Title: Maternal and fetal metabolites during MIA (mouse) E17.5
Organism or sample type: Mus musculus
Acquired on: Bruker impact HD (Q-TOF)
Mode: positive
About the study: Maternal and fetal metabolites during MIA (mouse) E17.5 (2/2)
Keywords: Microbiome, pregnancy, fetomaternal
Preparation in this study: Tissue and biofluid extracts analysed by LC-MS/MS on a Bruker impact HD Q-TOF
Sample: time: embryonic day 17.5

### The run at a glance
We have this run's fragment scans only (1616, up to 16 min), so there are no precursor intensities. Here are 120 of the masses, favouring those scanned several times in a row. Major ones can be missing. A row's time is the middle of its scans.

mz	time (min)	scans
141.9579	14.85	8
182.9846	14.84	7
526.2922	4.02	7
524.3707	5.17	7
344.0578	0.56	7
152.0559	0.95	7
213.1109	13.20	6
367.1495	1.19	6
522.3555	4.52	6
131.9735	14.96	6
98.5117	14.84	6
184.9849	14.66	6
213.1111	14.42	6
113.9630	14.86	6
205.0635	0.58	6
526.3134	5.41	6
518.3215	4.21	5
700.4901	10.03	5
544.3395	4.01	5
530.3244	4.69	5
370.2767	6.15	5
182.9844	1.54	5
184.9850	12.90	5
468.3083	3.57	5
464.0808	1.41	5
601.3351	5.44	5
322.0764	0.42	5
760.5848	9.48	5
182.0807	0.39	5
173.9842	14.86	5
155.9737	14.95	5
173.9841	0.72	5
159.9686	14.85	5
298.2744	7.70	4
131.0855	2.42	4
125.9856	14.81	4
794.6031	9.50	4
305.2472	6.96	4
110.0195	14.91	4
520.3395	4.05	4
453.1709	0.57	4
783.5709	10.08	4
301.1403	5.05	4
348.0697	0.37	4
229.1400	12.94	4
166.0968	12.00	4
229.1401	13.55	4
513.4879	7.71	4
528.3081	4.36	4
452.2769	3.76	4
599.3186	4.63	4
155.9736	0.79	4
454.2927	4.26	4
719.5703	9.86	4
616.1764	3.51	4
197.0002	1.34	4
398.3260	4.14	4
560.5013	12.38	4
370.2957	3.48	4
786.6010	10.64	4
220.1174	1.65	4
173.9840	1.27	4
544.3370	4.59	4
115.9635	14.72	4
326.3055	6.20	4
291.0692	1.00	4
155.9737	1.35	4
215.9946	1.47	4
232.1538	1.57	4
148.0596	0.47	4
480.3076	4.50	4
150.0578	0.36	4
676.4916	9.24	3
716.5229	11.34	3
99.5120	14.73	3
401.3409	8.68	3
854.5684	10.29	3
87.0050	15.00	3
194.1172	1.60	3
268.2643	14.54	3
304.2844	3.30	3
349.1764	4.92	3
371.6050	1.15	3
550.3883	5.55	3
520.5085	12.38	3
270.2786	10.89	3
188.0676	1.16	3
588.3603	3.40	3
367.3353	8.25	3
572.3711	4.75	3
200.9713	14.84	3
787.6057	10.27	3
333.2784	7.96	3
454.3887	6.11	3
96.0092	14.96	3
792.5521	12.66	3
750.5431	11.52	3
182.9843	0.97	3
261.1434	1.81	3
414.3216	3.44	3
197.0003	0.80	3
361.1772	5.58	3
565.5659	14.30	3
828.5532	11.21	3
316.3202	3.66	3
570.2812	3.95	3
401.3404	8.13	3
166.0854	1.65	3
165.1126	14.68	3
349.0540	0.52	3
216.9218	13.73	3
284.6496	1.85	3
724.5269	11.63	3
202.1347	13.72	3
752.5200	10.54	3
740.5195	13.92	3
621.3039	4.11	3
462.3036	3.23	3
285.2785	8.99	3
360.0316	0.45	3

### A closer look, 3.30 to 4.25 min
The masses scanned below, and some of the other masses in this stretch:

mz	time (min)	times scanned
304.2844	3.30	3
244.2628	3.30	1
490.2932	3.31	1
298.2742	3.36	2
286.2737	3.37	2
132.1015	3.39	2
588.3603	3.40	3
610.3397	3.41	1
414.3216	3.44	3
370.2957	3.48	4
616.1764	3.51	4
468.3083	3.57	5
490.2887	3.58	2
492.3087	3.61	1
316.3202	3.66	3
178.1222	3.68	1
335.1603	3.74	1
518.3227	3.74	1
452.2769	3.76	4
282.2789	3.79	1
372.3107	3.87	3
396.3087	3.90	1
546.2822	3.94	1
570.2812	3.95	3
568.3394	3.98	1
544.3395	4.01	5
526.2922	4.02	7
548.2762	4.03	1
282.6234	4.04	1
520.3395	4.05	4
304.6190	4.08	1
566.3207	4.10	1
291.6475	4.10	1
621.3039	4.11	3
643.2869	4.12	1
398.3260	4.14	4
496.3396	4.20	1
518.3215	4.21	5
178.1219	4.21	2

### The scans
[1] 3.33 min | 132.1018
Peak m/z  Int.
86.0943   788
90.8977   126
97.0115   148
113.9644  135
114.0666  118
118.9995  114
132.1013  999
The ion is C6H14NO2+. This scan alone may not settle the call.

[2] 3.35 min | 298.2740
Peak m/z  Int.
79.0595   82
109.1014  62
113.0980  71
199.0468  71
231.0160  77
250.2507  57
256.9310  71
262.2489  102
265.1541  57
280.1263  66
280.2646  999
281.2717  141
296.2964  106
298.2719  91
The ion is C18H36NO2+.

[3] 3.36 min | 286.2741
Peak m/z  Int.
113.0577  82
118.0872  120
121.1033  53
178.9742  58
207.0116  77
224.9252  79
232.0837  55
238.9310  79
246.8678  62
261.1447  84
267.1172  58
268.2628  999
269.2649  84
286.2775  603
Neutral losses: H2O to 268.2628. Formula candidates: C17H36NO2+ 0.32. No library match.

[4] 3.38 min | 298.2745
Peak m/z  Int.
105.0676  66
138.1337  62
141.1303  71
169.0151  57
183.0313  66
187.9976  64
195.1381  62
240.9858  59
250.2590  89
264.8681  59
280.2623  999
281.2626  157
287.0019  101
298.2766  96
Best ion formula, uncertain: C18H36NO2+.
Candidates for C18H35NO2 [M+H]+, with the chance of each: 10% Cassine, CC(=O)CCCCCCCCCCC1CCC(O)C(C)N1 | 90% not listed
Peak assignments: 298.2766 precursor | 280.2623 C18H34NO+ loss of H2O

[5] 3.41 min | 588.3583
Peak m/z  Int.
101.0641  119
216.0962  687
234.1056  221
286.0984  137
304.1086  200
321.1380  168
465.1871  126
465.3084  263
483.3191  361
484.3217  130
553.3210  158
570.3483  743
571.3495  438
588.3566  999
Ion C27H50N5O9+, likely [M+H]+ of C27H49N5O9; structure open. This scan alone may not settle the call.
Peak assignments: 588.3566 precursor | 570.3483 C27H48N5O8+ loss of H2O | 553.3210 C27H45N4O8+ loss of H2O + NH3 | 304.1086 C6H18N5O9+ | 286.0984 C6H16N5O8+ | 216.0962 C8H14N3O4+

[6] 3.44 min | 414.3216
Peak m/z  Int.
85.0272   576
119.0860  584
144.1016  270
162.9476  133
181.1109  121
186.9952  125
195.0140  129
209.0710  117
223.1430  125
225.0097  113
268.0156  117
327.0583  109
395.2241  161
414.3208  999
CAR 16:1;O, C23H43NO5, [M+H]+; acylcarnitine by its class-specific fragments. Only the carbons, unsaturation and extra oxygens of the chain are known.
Peak assignments: 414.3208 precursor | 144.1016 C7H14NO2+ | 119.0860 C9H11+ | 85.0272 C4H5O2+

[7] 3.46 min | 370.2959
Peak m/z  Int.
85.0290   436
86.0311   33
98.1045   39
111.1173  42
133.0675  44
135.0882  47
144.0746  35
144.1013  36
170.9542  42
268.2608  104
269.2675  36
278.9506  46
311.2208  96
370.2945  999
acylcarnitine; CAR 14:1; C21H39NO4; [M+H]+. The chain is known only by its carbons and double bonds.
Peak assignments: 370.2945 precursor | 311.2208 C18H31O4+ loss of C3H9N | 144.1013 C7H14NO2+ | 111.1173 C8H15+ | 85.0290 C4H5O2+

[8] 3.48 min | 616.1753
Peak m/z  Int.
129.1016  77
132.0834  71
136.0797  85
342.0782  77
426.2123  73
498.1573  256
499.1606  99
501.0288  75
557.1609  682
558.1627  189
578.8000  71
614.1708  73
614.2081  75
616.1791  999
Low-mass fragments fit 129.1016 C6H13N2O+. No confident formula. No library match.

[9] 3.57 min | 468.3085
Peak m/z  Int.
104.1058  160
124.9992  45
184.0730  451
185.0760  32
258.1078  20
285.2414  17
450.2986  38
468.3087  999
Fragments are those of a lysophosphatidylcholine. Mass fits LPC 14:0, C22H46NO7P, as [M+H]+. Branching and the place of the chain on the backbone are not determined.
Peak assignments: 468.3087 precursor | 184.0730 C5H15NO4P+ | 124.9992 C2H6O4P+ | 104.1058 C5H14NO+

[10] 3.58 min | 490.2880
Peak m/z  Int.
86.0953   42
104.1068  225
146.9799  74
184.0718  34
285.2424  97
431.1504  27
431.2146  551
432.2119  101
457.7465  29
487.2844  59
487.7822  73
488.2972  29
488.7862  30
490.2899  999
Elutes with scan 9, and the two masses fit one molecule, C22H46NO7P, as [M+H]+ there and [M+Na]+ here. A weak lead: LPC 14:0, C22H46NO7P, [M+Na]+.
Peak assignments: 490.2899 precursor | 432.2119 C18H36NNaO7P+ loss of C4H10 | 431.2146 C19H37NaO7P+ loss of C3H9N | 285.2424 C17H33O3+ | 104.1068 C5H14NO+ | 86.0953 C5H12N+

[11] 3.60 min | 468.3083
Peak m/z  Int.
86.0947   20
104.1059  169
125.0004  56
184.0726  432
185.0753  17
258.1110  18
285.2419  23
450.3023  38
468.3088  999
[M+H]+ of LPC 14:0, C22H46NO7P (rule-based lipid annotation).
Peak assignments: 468.3088 precursor | 285.2419 C17H33O3+ loss of C5H14NO4P | 184.0726 C5H15NO4P+ | 104.1059 C5H14NO+

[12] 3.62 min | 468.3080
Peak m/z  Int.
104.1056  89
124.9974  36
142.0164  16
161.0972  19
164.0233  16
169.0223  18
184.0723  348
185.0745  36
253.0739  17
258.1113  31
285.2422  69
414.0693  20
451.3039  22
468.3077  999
[M+H]+ of LPC 14:0, C22H46NO7P (rule-based lipid annotation).
Peak assignments: 468.3077 precursor | 285.2422 C17H33O3+ loss of C5H14NO4P | 184.0723 C5H15NO4P+ | 104.1056 C5H14NO+

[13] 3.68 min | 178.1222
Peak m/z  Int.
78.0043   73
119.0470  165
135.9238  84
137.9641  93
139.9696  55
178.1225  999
Best ion formula, uncertain: C11H16NO+.

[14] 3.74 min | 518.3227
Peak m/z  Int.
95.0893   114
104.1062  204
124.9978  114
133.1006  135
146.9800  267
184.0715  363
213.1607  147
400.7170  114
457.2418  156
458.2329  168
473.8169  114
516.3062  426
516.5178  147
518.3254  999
Best ion formula, uncertain: C26H49NO7P+.

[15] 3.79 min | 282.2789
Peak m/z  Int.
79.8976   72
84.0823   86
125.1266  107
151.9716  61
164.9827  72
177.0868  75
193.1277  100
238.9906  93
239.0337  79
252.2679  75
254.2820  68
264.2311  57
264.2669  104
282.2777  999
Ion C18H36NO+, likely [M+H]+ of C18H35NO; structure open.

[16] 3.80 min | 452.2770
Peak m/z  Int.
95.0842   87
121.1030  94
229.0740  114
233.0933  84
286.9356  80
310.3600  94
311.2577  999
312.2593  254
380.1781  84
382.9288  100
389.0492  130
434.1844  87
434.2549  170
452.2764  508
LPE 16:1, C21H42NO7P, [M+H]+; lysophosphatidylethanolamine by its class-specific fragments. Double-bond position and branching are not determined.
Peak assignments: 452.2764 precursor | 311.2577 C19H35O3+ loss of C2H8NO4P | 233.0933 C10H18O4P+ | 95.0842 C7H11+

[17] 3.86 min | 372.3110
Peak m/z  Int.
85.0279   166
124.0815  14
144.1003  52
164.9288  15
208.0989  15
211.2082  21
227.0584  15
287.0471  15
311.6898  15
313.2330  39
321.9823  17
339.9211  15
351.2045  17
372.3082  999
The ion is C21H42NO4+.
Peak assignments: 372.3082 precursor | 85.0279 C4H5O2+

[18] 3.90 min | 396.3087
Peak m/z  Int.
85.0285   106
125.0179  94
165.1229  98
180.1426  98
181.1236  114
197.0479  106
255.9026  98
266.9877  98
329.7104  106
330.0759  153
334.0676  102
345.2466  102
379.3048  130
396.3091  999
Best ion formula, uncertain: C23H42NO4+. This scan alone may not settle the call.

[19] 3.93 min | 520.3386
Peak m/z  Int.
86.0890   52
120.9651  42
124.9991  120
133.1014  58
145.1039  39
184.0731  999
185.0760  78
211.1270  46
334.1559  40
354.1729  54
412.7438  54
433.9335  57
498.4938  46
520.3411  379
A weak lead: LPC 18:2, C26H50NO7P, [M+H]+.
Peak assignments: 520.3411 precursor | 184.0731 C5H15NO4P+ | 133.1014 C10H13+ | 124.9991 C2H6O4P+

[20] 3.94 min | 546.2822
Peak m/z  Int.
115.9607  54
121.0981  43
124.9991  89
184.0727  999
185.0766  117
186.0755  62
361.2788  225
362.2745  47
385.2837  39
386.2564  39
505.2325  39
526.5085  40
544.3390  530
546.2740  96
A weak lead: LPC 18:5;O2, C26H44NO9P, [M+H]+.
Peak assignments: 184.0727 C5H15NO4P+ | 124.9991 C2H6O4P+

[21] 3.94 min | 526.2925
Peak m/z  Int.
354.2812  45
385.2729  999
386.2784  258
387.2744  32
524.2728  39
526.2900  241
[M+H]+ of LPE 22:6, C27H44NO7P (rule-based lipid annotation). The chain is known only by its carbons and double bonds.
Peak assignments: 526.2900 precursor | 385.2729 C25H37O3+ loss of C2H8NO4P

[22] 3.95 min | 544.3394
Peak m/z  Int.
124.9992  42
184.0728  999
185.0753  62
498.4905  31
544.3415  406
Ion C28H51NO7P+, likely [M+H]+ of C28H50NO7P; structure open.
Peak assignments: 544.3415 precursor | 184.0728 C5H15NO4P+ | 124.9992 C2H6O4P+

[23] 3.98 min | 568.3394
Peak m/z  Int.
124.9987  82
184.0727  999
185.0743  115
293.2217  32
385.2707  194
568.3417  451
A weak lead: LPC 22:6, C30H50NO7P, [M+H]+. This scan alone may not settle the call.
Peak assignments: 568.3417 precursor | 184.0727 C5H15NO4P+ | 124.9987 C2H6O4P+

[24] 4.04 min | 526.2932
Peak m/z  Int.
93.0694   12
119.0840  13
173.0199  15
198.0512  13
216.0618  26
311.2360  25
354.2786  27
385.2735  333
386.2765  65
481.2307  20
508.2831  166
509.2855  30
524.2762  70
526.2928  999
Lipid: LPE 22:6 (C27H44NO7P, [M+H]+). Double-bond position and branching are not determined.
Peak assignments: 526.2928 precursor | 385.2735 C25H37O3+ loss of C2H8NO4P | 354.2786 C24H36NO+ loss of C3H9O6P | 311.2360 C22H31O+ | 216.0618 C5H15NO6P+ | 173.0199 C3H10O6P+

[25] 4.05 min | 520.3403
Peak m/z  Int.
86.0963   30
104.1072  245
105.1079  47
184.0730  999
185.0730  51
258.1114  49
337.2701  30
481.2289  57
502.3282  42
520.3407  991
Level 3: LPC 18:2 | C26H50NO7P | [M+H]+.
Peak assignments: 520.3407 precursor | 502.3282 C26H49NO6P+ loss of H2O | 258.1114 C15H16NO3+ | 184.0730 C5H15NO4P+ | 104.1072 C5H14NO+

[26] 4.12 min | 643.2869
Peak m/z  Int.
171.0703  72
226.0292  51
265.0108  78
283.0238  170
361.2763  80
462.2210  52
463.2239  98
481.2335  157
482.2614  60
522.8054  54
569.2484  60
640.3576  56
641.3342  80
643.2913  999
Neutral losses: C6H10O5 to 481.2335, C6H12O6 to 463.2239. No confident formula. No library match.

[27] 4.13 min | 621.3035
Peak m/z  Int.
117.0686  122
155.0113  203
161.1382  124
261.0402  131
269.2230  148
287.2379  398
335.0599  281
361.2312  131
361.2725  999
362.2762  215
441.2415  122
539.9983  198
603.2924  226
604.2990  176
The ion is C29H50O12P+. This scan alone may not settle the call.

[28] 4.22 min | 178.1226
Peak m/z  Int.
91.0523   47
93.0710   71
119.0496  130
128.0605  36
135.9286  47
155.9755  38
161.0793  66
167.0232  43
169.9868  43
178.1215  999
The ion is C11H16NO+.

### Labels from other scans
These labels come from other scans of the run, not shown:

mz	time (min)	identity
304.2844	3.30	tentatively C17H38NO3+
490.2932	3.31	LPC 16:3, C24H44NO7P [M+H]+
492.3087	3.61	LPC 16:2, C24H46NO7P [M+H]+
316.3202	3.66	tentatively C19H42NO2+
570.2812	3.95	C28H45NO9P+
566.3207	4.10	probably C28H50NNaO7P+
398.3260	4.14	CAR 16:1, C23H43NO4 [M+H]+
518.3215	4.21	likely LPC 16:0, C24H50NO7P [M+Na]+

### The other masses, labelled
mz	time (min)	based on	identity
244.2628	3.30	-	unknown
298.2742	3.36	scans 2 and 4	probably C18H36NO2+
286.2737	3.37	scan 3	unknown
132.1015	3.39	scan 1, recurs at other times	probably C6H14NO2+ (perhaps background, or a peak's tail)
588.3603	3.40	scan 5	probably C27H49N5O9 [M+H]+
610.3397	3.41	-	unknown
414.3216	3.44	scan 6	CAR 16:1;O, C23H43NO5 [M+H]+
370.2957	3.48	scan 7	CAR 14:1, C21H39NO4 [M+H]+
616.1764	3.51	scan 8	unknown
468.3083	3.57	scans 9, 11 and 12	LPC 14:0, C22H46NO7P [M+H]+
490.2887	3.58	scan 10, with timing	probably [M+Na]+ of the molecule that gives 468.3083 (LPC 14:0)
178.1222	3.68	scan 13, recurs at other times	tentatively C11H16NO+ (perhaps background, or a peak's tail)
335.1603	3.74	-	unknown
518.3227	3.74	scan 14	tentatively C26H49NO7P+
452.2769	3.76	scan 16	LPE 16:1, C21H42NO7P [M+H]+
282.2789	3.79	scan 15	probably C18H35NO [M+H]+
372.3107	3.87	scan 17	C21H42NO4+
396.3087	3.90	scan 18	tentatively C23H42NO4+
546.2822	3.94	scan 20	tentatively LPC 18:5;O2, C26H44NO9P [M+H]+
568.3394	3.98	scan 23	tentatively LPC 22:6, C30H50NO7P [M+H]+
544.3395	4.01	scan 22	probably C28H50NO7P [M+H]+
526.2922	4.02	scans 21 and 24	LPE 22:6, C27H44NO7P [M+H]+
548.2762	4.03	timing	probably [M+Na]+ of the molecule that gives 526.2922 (LPE 22:6)
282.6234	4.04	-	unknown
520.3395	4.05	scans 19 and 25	LPC 18:2, C26H50NO7P [M+H]+
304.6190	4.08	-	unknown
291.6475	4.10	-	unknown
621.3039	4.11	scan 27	probably C29H50O12P+
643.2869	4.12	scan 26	unknown
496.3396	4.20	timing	probably [M+H]+ of the molecule that gives 518.3215 (likely LPC 16:0)
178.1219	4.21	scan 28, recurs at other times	probably C11H16NO+ (perhaps background, or a peak's tail)

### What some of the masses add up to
- At 3.57 min, 2 masses probably come from one molecule, LPC 14:0 (C22H46NO7P): 468.3083 [M+H]+ and 490.2887 [M+Na]+.
- At 4.02 min, 2 masses probably come from one molecule, LPE 22:6 (C27H44NO7P): 526.2922 [M+H]+ and 548.2762 [M+Na]+.
- At 4.21 min, 2 masses probably come from one molecule, likely LPC 16:0 (C24H50NO7P): 518.3215 [M+Na]+ and 496.3396 [M+H]+.